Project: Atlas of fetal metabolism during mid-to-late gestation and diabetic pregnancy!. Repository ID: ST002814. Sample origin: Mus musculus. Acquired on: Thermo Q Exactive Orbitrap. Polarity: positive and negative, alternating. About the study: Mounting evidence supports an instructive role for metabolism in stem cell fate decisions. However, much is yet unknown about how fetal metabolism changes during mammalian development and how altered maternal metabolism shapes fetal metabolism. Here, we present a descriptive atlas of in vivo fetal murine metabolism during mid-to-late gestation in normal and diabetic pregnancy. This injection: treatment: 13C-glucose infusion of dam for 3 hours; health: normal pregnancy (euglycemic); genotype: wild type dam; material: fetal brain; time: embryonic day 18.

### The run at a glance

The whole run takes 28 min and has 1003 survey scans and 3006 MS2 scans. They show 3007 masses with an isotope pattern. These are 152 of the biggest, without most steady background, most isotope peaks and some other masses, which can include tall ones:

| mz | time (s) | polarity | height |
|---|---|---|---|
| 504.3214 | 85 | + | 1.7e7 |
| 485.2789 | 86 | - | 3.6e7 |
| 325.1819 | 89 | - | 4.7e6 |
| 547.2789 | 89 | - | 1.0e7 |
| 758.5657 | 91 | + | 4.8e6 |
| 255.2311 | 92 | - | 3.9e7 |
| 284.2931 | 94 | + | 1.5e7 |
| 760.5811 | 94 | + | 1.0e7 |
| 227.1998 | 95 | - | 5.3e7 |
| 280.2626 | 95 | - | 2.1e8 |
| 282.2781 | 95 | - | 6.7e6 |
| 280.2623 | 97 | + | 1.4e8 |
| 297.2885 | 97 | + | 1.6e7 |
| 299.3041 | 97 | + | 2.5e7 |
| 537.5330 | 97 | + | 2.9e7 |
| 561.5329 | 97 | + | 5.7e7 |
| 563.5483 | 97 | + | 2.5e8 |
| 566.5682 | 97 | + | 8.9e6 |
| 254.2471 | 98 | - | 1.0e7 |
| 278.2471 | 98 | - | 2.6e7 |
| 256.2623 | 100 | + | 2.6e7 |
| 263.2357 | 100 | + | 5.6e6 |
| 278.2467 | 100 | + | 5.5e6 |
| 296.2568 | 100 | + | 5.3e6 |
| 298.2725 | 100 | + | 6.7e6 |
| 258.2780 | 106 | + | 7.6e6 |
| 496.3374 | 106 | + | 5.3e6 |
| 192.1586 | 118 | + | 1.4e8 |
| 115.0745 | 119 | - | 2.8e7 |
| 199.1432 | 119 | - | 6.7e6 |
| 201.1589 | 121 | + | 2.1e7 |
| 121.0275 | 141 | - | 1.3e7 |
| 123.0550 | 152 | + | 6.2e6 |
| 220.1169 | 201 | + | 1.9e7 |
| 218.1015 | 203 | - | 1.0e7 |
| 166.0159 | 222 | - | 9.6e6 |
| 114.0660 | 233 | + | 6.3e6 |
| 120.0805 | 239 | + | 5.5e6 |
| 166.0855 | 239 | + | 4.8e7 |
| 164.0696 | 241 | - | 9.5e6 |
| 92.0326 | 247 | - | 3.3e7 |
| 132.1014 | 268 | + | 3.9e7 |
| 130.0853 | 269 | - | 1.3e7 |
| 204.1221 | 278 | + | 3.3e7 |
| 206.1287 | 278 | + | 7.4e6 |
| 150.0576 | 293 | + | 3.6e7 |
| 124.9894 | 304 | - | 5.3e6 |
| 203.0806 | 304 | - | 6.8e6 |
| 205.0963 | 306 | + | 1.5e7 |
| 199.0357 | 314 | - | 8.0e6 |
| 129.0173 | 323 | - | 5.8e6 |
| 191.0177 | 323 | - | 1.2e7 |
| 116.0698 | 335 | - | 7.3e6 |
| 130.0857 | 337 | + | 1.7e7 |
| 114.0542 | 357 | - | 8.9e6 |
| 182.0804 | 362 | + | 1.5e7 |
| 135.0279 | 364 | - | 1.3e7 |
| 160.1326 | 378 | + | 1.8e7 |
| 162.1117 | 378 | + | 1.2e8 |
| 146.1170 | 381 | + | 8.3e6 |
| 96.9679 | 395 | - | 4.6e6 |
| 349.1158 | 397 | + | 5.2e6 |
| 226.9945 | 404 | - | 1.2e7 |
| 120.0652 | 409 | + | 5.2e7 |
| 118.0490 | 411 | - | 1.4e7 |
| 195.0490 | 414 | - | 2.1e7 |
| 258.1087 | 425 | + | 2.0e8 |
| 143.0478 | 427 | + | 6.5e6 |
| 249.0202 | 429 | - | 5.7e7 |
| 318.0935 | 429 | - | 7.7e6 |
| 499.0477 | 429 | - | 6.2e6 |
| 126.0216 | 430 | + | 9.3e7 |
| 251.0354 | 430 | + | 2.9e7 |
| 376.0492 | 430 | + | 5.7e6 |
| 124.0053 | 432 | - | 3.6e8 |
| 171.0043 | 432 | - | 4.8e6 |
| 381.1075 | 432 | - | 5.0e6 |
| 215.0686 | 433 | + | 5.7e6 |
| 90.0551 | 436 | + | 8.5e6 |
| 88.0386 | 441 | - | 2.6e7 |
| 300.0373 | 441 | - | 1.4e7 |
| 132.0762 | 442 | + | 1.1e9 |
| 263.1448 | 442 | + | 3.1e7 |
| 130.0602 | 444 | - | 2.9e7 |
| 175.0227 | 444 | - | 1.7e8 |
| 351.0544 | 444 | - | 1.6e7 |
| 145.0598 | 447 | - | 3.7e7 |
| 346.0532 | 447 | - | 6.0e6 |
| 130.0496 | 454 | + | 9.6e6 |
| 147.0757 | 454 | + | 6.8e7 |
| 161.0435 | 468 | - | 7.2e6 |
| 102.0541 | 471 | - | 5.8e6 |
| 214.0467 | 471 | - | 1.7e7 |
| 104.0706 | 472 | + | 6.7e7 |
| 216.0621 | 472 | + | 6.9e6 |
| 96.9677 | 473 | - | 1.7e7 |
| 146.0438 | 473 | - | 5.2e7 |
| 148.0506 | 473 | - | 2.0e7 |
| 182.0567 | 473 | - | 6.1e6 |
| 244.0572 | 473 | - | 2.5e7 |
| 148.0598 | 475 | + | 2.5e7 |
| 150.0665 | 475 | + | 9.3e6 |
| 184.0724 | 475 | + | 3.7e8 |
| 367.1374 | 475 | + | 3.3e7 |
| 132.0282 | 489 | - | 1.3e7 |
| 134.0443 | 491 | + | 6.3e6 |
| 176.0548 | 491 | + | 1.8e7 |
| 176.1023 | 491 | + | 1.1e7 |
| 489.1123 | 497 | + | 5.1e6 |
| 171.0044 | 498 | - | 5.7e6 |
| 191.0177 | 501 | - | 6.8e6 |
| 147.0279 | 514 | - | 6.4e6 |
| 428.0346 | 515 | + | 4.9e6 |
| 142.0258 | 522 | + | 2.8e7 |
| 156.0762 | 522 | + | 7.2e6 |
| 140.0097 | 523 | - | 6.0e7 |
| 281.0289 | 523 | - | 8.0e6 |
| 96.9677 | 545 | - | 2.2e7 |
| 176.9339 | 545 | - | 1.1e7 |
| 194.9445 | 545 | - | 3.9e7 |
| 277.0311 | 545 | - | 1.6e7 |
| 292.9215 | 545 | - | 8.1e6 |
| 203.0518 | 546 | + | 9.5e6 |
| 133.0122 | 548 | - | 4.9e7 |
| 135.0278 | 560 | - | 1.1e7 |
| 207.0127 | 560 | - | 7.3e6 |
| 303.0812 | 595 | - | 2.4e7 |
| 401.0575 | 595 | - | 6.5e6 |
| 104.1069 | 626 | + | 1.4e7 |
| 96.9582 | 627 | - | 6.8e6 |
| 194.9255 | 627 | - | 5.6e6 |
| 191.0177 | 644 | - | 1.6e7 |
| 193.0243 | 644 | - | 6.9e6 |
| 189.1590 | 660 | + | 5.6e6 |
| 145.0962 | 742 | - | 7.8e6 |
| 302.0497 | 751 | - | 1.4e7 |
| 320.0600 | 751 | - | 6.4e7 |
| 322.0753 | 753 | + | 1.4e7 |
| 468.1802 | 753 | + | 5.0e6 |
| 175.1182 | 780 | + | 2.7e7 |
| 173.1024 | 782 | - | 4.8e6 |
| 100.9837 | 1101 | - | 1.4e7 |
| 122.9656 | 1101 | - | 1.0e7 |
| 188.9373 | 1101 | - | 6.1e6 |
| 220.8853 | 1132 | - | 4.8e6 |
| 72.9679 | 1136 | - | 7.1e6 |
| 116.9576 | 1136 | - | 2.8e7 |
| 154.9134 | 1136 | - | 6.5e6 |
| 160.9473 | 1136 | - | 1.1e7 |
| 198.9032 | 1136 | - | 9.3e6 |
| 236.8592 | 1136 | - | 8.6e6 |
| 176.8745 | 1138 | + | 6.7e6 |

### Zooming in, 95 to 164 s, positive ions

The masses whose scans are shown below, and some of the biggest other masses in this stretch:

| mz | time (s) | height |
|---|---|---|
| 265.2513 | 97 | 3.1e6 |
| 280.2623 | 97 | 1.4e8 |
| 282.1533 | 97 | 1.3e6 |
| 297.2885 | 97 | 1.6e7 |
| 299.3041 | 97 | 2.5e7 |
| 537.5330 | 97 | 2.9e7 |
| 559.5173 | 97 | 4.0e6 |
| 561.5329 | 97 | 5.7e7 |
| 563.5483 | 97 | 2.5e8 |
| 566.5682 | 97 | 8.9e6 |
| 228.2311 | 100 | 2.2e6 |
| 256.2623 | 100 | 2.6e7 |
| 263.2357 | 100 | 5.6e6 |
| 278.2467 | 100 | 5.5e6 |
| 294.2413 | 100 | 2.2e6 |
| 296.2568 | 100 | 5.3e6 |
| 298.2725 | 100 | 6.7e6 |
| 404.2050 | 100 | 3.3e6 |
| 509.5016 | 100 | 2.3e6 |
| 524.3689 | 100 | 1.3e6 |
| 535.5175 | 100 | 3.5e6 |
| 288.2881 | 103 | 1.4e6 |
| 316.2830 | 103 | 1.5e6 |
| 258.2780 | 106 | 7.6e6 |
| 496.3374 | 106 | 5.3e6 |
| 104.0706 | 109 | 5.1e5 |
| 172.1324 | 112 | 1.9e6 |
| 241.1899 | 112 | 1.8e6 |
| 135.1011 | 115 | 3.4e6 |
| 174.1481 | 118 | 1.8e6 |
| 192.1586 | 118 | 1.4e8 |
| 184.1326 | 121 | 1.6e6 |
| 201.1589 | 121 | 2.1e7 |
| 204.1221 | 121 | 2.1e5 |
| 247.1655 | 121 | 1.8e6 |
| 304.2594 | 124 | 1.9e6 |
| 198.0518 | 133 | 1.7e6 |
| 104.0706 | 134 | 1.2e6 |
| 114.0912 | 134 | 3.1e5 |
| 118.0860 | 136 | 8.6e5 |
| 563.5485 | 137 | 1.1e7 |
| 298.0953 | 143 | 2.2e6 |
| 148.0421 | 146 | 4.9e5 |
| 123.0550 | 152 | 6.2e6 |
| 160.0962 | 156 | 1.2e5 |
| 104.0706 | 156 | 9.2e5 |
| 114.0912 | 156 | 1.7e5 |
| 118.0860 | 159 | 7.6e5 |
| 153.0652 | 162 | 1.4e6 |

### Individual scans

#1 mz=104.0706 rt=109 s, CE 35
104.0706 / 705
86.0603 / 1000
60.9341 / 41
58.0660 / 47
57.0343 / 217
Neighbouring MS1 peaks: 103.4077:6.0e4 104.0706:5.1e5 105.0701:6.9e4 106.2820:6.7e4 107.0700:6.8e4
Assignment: [M+H]+ of C4H9NO2; a weak lead is 3-aminoisobutanoic acid, CC(CN)C(=O)O or something close to it.
Structure candidates for C4H9NO2 [M+H]+, most likely first:
- 3-aminoisobutanoic acid, CC(CN)C(=O)O: 0.40
- something else: 0.60
Peaks:
- 104.0706 C4H10NO2+ (precursor)
- 86.0603 C4H8NO+
- 58.0660 C3H8N+
- 57.0343 C3H5O+

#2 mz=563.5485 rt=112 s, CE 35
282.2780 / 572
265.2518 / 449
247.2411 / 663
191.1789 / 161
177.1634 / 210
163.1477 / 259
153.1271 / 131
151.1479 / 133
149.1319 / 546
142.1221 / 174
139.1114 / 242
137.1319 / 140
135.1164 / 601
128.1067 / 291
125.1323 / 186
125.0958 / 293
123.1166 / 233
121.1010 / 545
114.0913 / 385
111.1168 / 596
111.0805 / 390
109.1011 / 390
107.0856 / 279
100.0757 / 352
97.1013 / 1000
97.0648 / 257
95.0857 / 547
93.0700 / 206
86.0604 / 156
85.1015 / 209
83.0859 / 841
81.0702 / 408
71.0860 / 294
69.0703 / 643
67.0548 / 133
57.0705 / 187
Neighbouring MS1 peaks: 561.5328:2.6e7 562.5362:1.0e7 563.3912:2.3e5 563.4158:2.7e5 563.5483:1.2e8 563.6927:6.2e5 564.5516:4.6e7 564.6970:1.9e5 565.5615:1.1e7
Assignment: Composition C36H71N2O2+; not identified further. This scan alone may not settle the call.
Peaks:
- 282.2780 C18H36NO+
- 265.2518 C18H33O+
- 247.2411 C18H31+
- 191.1789 C14H23+
- 177.1634 C13H21+
- 163.1477 C12H19+
- 153.1271 C10H17O+
- 151.1479 C11H19+
- 149.1319 C11H17+
- 142.1221 C8H16NO+
- 139.1114 C9H15O+
- 137.1319 C10H17+
- 135.1164 C10H15+
- 128.1067 C7H14NO+
- 125.1323 C9H17+
- 125.0958 C8H13O+
- 123.1166 C9H15+
- 121.1010 C9H13+
- 114.0913 C6H12NO+
- 111.1168 C8H15+
- 111.0805 C7H11O+
- 109.1011 C8H13+
- 107.0856 C8H11+
- 100.0757 C5H10NO+
- 97.1013 C7H13+
- 97.0648 C6H9O+
- 95.0857 C7H11+
- 93.0700 C7H9+
- 86.0604 C4H8NO+
- 85.1015 C6H13+
- 83.0859 C6H11+
- 81.0702 C6H9+
- 71.0860 C5H11+
- 69.0703 C5H9+
- 67.0548 C5H7+
- 57.0705 C4H9+

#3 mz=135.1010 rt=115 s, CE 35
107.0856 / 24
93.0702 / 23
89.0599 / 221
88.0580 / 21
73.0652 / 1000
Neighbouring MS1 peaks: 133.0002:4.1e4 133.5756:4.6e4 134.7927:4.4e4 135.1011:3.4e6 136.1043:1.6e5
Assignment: Likely 2-(2-Ethoxyethoxy)ethanol, CCOCCOCCO (C6H14O3, [M+H]+). Class: Organooxygen compounds.
Structure candidates for C6H14O3 [M+H]+, most likely first:
- 2-(2-Ethoxyethoxy)ethanol, CCOCCOCCO: 0.80
- something else: 0.20
Peaks:
- 89.0599 C4H9O2+
- 73.0652 C4H9O+ from *CCOCC

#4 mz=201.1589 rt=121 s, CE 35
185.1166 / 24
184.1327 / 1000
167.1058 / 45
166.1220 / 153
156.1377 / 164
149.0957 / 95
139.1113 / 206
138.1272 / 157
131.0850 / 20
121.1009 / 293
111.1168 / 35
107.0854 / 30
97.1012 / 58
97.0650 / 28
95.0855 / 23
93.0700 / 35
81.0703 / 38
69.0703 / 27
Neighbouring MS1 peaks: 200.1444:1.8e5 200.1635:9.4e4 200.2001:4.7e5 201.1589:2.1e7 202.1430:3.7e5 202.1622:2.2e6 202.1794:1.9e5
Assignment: Tentatively decanediamide, NC(=O)CCCCCCCCC(N)=O (C10H20N2O2, [M+H]+).
Structure candidates for C10H20N2O2 [M+H]+, most likely first:
- decanediamide, NC(=O)CCCCCCCCC(N)=O: 0.63
- 2-methylnonanediamide, CC(CCCCCCC(N)=O)C(N)=O: 0.03
- something else: 0.34
Peaks:
- 184.1327 C10H18NO2+
- 166.1220 C10H16NO+
- 156.1377 C9H18NO+
- 139.1113 C9H15O+
- 138.1272 C9H16N+
- 121.1009 C9H13+
- 97.1012 C7H13+

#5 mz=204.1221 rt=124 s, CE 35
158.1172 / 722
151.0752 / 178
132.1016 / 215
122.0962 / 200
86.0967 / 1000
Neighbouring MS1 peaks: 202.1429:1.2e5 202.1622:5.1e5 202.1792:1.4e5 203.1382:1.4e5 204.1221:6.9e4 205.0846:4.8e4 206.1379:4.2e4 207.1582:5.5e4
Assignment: Tentative composition C9H18NO4+.
Peaks:
- 158.1172 C8H16NO2+
- 151.0752 C9H11O2+
- 132.1016 C6H14NO2+
- 122.0962 C8H12N+
- 86.0967 C5H12N+

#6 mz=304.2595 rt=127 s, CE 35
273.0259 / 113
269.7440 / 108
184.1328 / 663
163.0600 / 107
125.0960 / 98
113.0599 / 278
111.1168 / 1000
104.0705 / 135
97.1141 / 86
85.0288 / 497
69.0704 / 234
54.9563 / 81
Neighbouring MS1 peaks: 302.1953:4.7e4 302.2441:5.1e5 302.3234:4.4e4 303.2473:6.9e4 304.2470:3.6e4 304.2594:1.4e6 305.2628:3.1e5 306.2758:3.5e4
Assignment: Composition C18H35NNaO+; not identified further. This ion alone may not settle the call. Some main peaks are unassigned, so the spectrum may be mixed.

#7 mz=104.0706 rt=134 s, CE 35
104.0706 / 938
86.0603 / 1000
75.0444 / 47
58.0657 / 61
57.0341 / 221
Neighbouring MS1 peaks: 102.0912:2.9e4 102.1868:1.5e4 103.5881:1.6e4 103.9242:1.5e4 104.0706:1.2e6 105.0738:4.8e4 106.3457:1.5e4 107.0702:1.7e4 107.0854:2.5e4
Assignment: [M+H]+ of C4H9NO2; a weak lead is 3-aminoisobutanoic acid, CC(CN)C(=O)O or something close to it.
Structure candidates for C4H9NO2 [M+H]+, most likely first:
- 3-aminoisobutanoic acid, CC(CN)C(=O)O: 0.40
- something else: 0.60
Peaks:
- 104.0706 C4H10NO2+ (precursor)
- 86.0603 C4H8NO+
- 75.0444 C3H7O2+
- 58.0657 C3H8N+
- 57.0341 C3H5O+

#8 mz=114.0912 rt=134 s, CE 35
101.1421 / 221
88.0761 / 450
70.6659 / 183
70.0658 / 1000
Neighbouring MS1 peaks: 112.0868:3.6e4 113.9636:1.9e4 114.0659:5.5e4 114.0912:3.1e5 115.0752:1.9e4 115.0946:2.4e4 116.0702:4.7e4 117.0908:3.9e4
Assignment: C6H12NO+; most likely C6H11NO as [M+H]+. No structure assigned.
Structure candidates for C6H13NO2 [M+H-H2O]+, most likely first:
- 4-(2-Hydroxyethyl)morpholine, OCCN1CCOCC1: 0.16
- something else: 0.84
Peaks:
- 88.0761 C4H10NO+
- 70.0658 C4H8N+

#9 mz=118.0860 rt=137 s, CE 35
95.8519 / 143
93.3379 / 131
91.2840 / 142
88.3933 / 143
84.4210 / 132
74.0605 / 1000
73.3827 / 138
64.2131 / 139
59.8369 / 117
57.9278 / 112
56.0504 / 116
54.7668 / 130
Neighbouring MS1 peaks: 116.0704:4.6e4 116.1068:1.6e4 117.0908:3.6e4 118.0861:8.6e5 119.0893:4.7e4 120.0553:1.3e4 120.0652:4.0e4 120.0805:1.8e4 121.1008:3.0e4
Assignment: Composition C5H12NO2+; not identified further. Some main peaks are unassigned, so the spectrum may be mixed.

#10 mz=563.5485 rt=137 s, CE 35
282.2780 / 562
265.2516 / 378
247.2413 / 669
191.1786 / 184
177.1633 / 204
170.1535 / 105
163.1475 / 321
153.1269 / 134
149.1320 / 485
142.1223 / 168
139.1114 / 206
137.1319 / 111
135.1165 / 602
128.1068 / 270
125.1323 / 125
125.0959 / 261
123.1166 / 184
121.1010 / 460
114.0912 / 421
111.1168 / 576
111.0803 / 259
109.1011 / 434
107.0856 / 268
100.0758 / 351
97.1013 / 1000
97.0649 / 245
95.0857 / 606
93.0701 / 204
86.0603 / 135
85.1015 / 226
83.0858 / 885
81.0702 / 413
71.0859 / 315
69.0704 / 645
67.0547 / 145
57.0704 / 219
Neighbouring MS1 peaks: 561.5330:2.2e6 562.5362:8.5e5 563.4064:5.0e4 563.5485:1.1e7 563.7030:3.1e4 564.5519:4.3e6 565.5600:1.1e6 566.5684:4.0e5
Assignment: Composition C36H71N2O2+; not identified further. This scan alone may not settle the call.
Peaks:
- 282.2780 C18H36NO+
- 265.2516 C18H33O+
- 247.2413 C18H31+
- 191.1786 C14H23+
- 177.1633 C13H21+
- 170.1535 C10H20NO+
- 163.1475 C12H19+
- 153.1269 C10H17O+
- 149.1320 C11H17+
- 142.1223 C8H16NO+
- 139.1114 C9H15O+
- 137.1319 C10H17+
- 135.1165 C10H15+
- 128.1068 C7H14NO+
- 125.1323 C9H17+
- 125.0959 C8H13O+
- 123.1166 C9H15+
- 121.1010 C9H13+
- 114.0912 C6H12NO+
- 111.1168 C8H15+
- 111.0803 C7H11O+
- 109.1011 C8H13+
- 107.0856 C8H11+
- 100.0758 C5H10NO+
- 97.1013 C7H13+
- 97.0649 C6H9O+
- 95.0857 C7H11+
- 93.0701 C7H9+
- 86.0603 C4H8NO+
- 85.1015 C6H13+
- 83.0858 C6H11+
- 81.0702 C6H9+
- 71.0859 C5H11+
- 69.0704 C5H9+
- 67.0547 C5H7+
- 57.0704 C4H9+

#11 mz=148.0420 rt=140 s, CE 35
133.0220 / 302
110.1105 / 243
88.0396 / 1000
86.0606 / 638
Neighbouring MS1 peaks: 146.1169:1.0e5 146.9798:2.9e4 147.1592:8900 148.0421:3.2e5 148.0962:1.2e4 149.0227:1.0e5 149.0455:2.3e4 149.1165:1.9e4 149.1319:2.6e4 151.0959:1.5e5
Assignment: Tentative composition C5H10NO2S+.
Peaks:
- 88.0396 C3H6NO2+
- 86.0606 C4H8NO+

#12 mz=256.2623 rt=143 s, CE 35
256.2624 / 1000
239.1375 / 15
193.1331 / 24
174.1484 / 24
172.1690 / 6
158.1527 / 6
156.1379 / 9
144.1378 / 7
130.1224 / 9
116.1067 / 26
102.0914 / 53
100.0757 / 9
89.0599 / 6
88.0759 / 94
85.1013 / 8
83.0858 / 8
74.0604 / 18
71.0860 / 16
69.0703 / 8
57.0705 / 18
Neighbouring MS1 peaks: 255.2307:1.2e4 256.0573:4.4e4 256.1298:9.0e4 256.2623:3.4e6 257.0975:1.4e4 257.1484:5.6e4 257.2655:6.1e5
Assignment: [M+H]+ of C16H33NO; probably Palmitamide, CCCCCCCCCCCCCCCC(N)=O or a near isomer.
Peaks:
- 256.2624 C16H34NO+ (precursor)
- 172.1690 C10H22NO+
- 156.1379 C9H18NO+
- 144.1378 C8H18NO+
- 130.1224 C7H16NO+
- 116.1067 C6H14NO+
- 102.0914 C5H12NO+
- 100.0757 C5H10NO+
- 88.0759 C4H10NO+
- 85.1013 C6H13+
- 83.0858 C6H11+
- 74.0604 C3H8NO+
- 71.0860 C5H11+
- 69.0703 C5H9+
- 57.0705 C4H9+

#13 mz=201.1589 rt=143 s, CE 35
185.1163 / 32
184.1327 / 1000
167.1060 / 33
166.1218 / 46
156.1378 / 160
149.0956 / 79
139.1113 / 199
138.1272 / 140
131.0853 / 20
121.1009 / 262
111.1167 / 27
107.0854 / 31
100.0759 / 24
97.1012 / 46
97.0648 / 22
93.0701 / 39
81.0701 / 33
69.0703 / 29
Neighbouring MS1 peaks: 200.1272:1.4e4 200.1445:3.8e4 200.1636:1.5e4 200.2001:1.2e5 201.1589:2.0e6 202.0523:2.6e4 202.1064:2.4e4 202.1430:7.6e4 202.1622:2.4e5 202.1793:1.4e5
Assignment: Tentatively decanediamide, NC(=O)CCCCCCCCC(N)=O (C10H20N2O2, [M+H]+).
Structure candidates for C10H20N2O2 [M+H]+, most likely first:
- decanediamide, NC(=O)CCCCCCCCC(N)=O: 0.63
- 2-methylnonanediamide, CC(CCCCCCC(N)=O)C(N)=O: 0.03
- something else: 0.34
Peaks:
- 184.1327 C10H18NO2+
- 166.1218 C10H16NO+
- 156.1378 C9H18NO+
- 139.1113 C9H15O+
- 138.1272 C9H16N+
- 121.1009 C9H13+
- 97.1012 C7H13+

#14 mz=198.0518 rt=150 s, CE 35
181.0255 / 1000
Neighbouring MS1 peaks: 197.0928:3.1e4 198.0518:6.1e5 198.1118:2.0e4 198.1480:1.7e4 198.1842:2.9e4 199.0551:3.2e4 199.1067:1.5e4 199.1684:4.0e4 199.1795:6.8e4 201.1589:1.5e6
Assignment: Tentative composition C5H13NO5P+.
Peaks:
- 181.0255 C5H10O5P+

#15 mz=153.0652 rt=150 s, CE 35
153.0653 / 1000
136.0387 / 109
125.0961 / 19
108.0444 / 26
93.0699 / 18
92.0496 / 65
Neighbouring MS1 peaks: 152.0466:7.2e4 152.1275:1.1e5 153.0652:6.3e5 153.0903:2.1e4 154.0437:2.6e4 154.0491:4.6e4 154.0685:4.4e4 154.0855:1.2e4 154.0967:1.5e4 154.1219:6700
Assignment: Tentatively N1-Methyl-4-pyridone-3-carboxamide, Cn1ccc(=O)c(C(N)=O)c1 (C7H8N2O2, [M+H]+).
Structure candidates for C7H8N2O2 [M+H]+, most likely first:
- N1-Methyl-4-pyridone-3-carboxamide, Cn1ccc(=O)c(C(N)=O)c1: 0.68
- something else: 0.32
Peaks:
- 153.0653 C7H9N2O2+ (precursor)
- 136.0387 C7H6NO2+
- 108.0444 C6H6NO+
- 92.0496 C6H6N+

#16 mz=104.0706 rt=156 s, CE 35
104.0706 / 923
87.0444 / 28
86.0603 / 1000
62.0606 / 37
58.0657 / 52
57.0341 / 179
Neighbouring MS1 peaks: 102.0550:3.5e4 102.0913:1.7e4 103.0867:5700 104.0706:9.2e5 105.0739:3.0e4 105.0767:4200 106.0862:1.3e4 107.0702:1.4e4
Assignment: [M+H]+ of C4H9NO2; a weak lead is 3-aminoisobutanoic acid, CC(CN)C(=O)O or something close to it.
Structure candidates for C4H9NO2 [M+H]+, most likely first:
- 3-aminoisobutanoic acid, CC(CN)C(=O)O: 0.40
- something else: 0.60
Peaks:
- 104.0706 C4H10NO2+ (precursor)
- 86.0603 C4H8NO+
- 58.0657 C3H8N+
- 57.0341 C3H5O+

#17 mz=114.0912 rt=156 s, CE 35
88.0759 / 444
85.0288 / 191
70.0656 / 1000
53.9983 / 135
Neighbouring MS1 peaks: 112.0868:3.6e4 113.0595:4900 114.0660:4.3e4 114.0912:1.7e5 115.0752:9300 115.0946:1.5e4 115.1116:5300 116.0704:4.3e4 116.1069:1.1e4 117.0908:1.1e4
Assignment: C6H12NO+; most likely C6H11NO as [M+H]+. No structure assigned.
Structure candidates for C6H11NO [M+H]+, most likely first:
- 2,4,5-trimethyl-2,5-dihydro-1,3-oxazole, CC1=NC(C)OC1C: 0.31
- something else: 0.69
Peaks:
- 88.0759 C4H10NO+
- 70.0656 C4H8N+

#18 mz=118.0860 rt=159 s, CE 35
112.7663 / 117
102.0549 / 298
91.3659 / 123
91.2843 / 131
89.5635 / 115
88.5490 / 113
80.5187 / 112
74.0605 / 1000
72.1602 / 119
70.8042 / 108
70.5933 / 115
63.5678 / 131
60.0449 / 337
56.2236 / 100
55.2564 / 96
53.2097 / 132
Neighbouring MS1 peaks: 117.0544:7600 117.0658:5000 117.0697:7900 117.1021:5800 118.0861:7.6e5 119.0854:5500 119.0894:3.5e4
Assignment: Composition C5H12NO2+; not identified further.
Peaks:
- 102.0549 C4H8NO2+
- 74.0605 C3H8NO+
- 60.0449 C2H6NO+

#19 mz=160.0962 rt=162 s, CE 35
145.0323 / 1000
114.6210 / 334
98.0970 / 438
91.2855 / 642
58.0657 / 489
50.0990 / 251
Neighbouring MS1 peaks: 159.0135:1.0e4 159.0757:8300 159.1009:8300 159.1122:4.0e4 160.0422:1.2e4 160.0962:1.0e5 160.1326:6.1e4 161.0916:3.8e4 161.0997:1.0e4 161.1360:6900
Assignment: Tentative composition C7H14NO3+. Some main peaks are unassigned, so the spectrum may be mixed.

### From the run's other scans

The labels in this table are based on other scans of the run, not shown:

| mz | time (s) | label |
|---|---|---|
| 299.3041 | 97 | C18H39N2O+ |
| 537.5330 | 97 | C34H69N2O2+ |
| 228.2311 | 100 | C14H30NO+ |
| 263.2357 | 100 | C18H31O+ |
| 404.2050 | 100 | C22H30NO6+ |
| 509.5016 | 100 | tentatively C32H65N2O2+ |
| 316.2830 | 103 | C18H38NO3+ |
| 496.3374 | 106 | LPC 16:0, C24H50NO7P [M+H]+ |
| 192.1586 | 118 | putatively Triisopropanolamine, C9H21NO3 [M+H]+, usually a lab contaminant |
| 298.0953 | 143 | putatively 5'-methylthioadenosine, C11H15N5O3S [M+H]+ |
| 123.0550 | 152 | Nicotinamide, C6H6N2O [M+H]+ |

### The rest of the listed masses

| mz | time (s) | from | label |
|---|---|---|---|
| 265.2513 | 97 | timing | probably an in-source fragment of the molecule that gives 563.5483 (C36H71N2O2+) |
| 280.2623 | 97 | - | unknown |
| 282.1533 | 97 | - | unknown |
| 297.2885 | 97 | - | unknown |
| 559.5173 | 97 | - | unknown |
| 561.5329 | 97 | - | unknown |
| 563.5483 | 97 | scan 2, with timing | probably [2M+H]+ of the molecule that gives 299.3041 (C18H35NO) |
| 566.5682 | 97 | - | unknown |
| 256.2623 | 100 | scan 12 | likely Palmitamide or an isomer, C16H33NO [M+H]+, usually a lab contaminant |
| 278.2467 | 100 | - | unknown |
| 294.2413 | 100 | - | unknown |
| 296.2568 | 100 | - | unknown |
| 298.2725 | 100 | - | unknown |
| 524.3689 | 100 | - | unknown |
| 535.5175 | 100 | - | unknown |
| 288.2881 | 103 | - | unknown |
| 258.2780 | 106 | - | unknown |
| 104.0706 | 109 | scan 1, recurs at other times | tentatively 3-aminoisobutanoic acid or an isomer, C4H9NO2 [M+H]+ (perhaps background, or a peak's tail) |
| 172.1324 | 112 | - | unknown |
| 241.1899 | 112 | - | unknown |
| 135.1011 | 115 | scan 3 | likely 2-(2-Ethoxyethoxy)ethanol, C6H14O3 [M+H]+, usually a lab contaminant |
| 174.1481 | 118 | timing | probably [M+H-H2O]+ of the molecule that gives 192.1586 (putatively Triisopropanolamine), usually a lab contaminant |
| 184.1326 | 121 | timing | probably [M+H-NH3]+ of the molecule that gives 201.1589 (tentatively decanediamide) |
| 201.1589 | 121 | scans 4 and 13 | tentatively decanediamide, C10H20N2O2 [M+H]+ |
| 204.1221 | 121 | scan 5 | tentatively C9H18NO4+ |
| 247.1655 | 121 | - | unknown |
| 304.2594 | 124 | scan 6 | probably C18H35NNaO+ (the spectrum may be mixed) |
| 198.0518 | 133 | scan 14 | tentatively C5H13NO5P+ |
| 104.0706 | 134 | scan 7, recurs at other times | tentatively 3-aminoisobutanoic acid or an isomer, C4H9NO2 [M+H]+ (perhaps background, or a peak's tail) |
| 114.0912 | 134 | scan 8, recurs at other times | probably C6H11NO [M+H]+ (perhaps background, or a peak's tail) |
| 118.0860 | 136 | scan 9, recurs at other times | probably C5H12NO2+ (the spectrum may be mixed) (perhaps background, or a peak's tail) |
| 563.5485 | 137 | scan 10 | probably C36H71N2O2+ |
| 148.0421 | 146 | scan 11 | tentatively C5H10NO2S+ |
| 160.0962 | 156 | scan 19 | tentatively C7H14NO3+ (the spectrum may be mixed) |
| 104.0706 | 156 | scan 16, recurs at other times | tentatively 3-aminoisobutanoic acid or an isomer, C4H9NO2 [M+H]+ (perhaps background, or a peak's tail) |
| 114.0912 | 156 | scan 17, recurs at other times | probably C6H11NO [M+H]+ (perhaps background, or a peak's tail) |
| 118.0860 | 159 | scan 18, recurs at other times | C5H12NO2+ (perhaps background, or a peak's tail) |
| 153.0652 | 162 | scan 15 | tentatively N1-Methyl-4-pyridone-3-carboxamide, C7H8N2O2 [M+H]+ |

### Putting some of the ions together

- At 97 s, 2 masses probably come from one molecule, C18H35NO: 299.3041 [M+NH4]+ and 563.5483 [2M+H]+.
- At 118 s, 2 masses probably come from one molecule, putatively Triisopropanolamine (C9H21NO3), usually a lab contaminant: 192.1586 [M+H]+ and 174.1481 [M+H-H2O]+.
- At 121 s, 2 masses probably come from one molecule, tentatively decanediamide (C10H20N2O2): 201.1589 [M+H]+ and 184.1326 [M+H-NH3]+.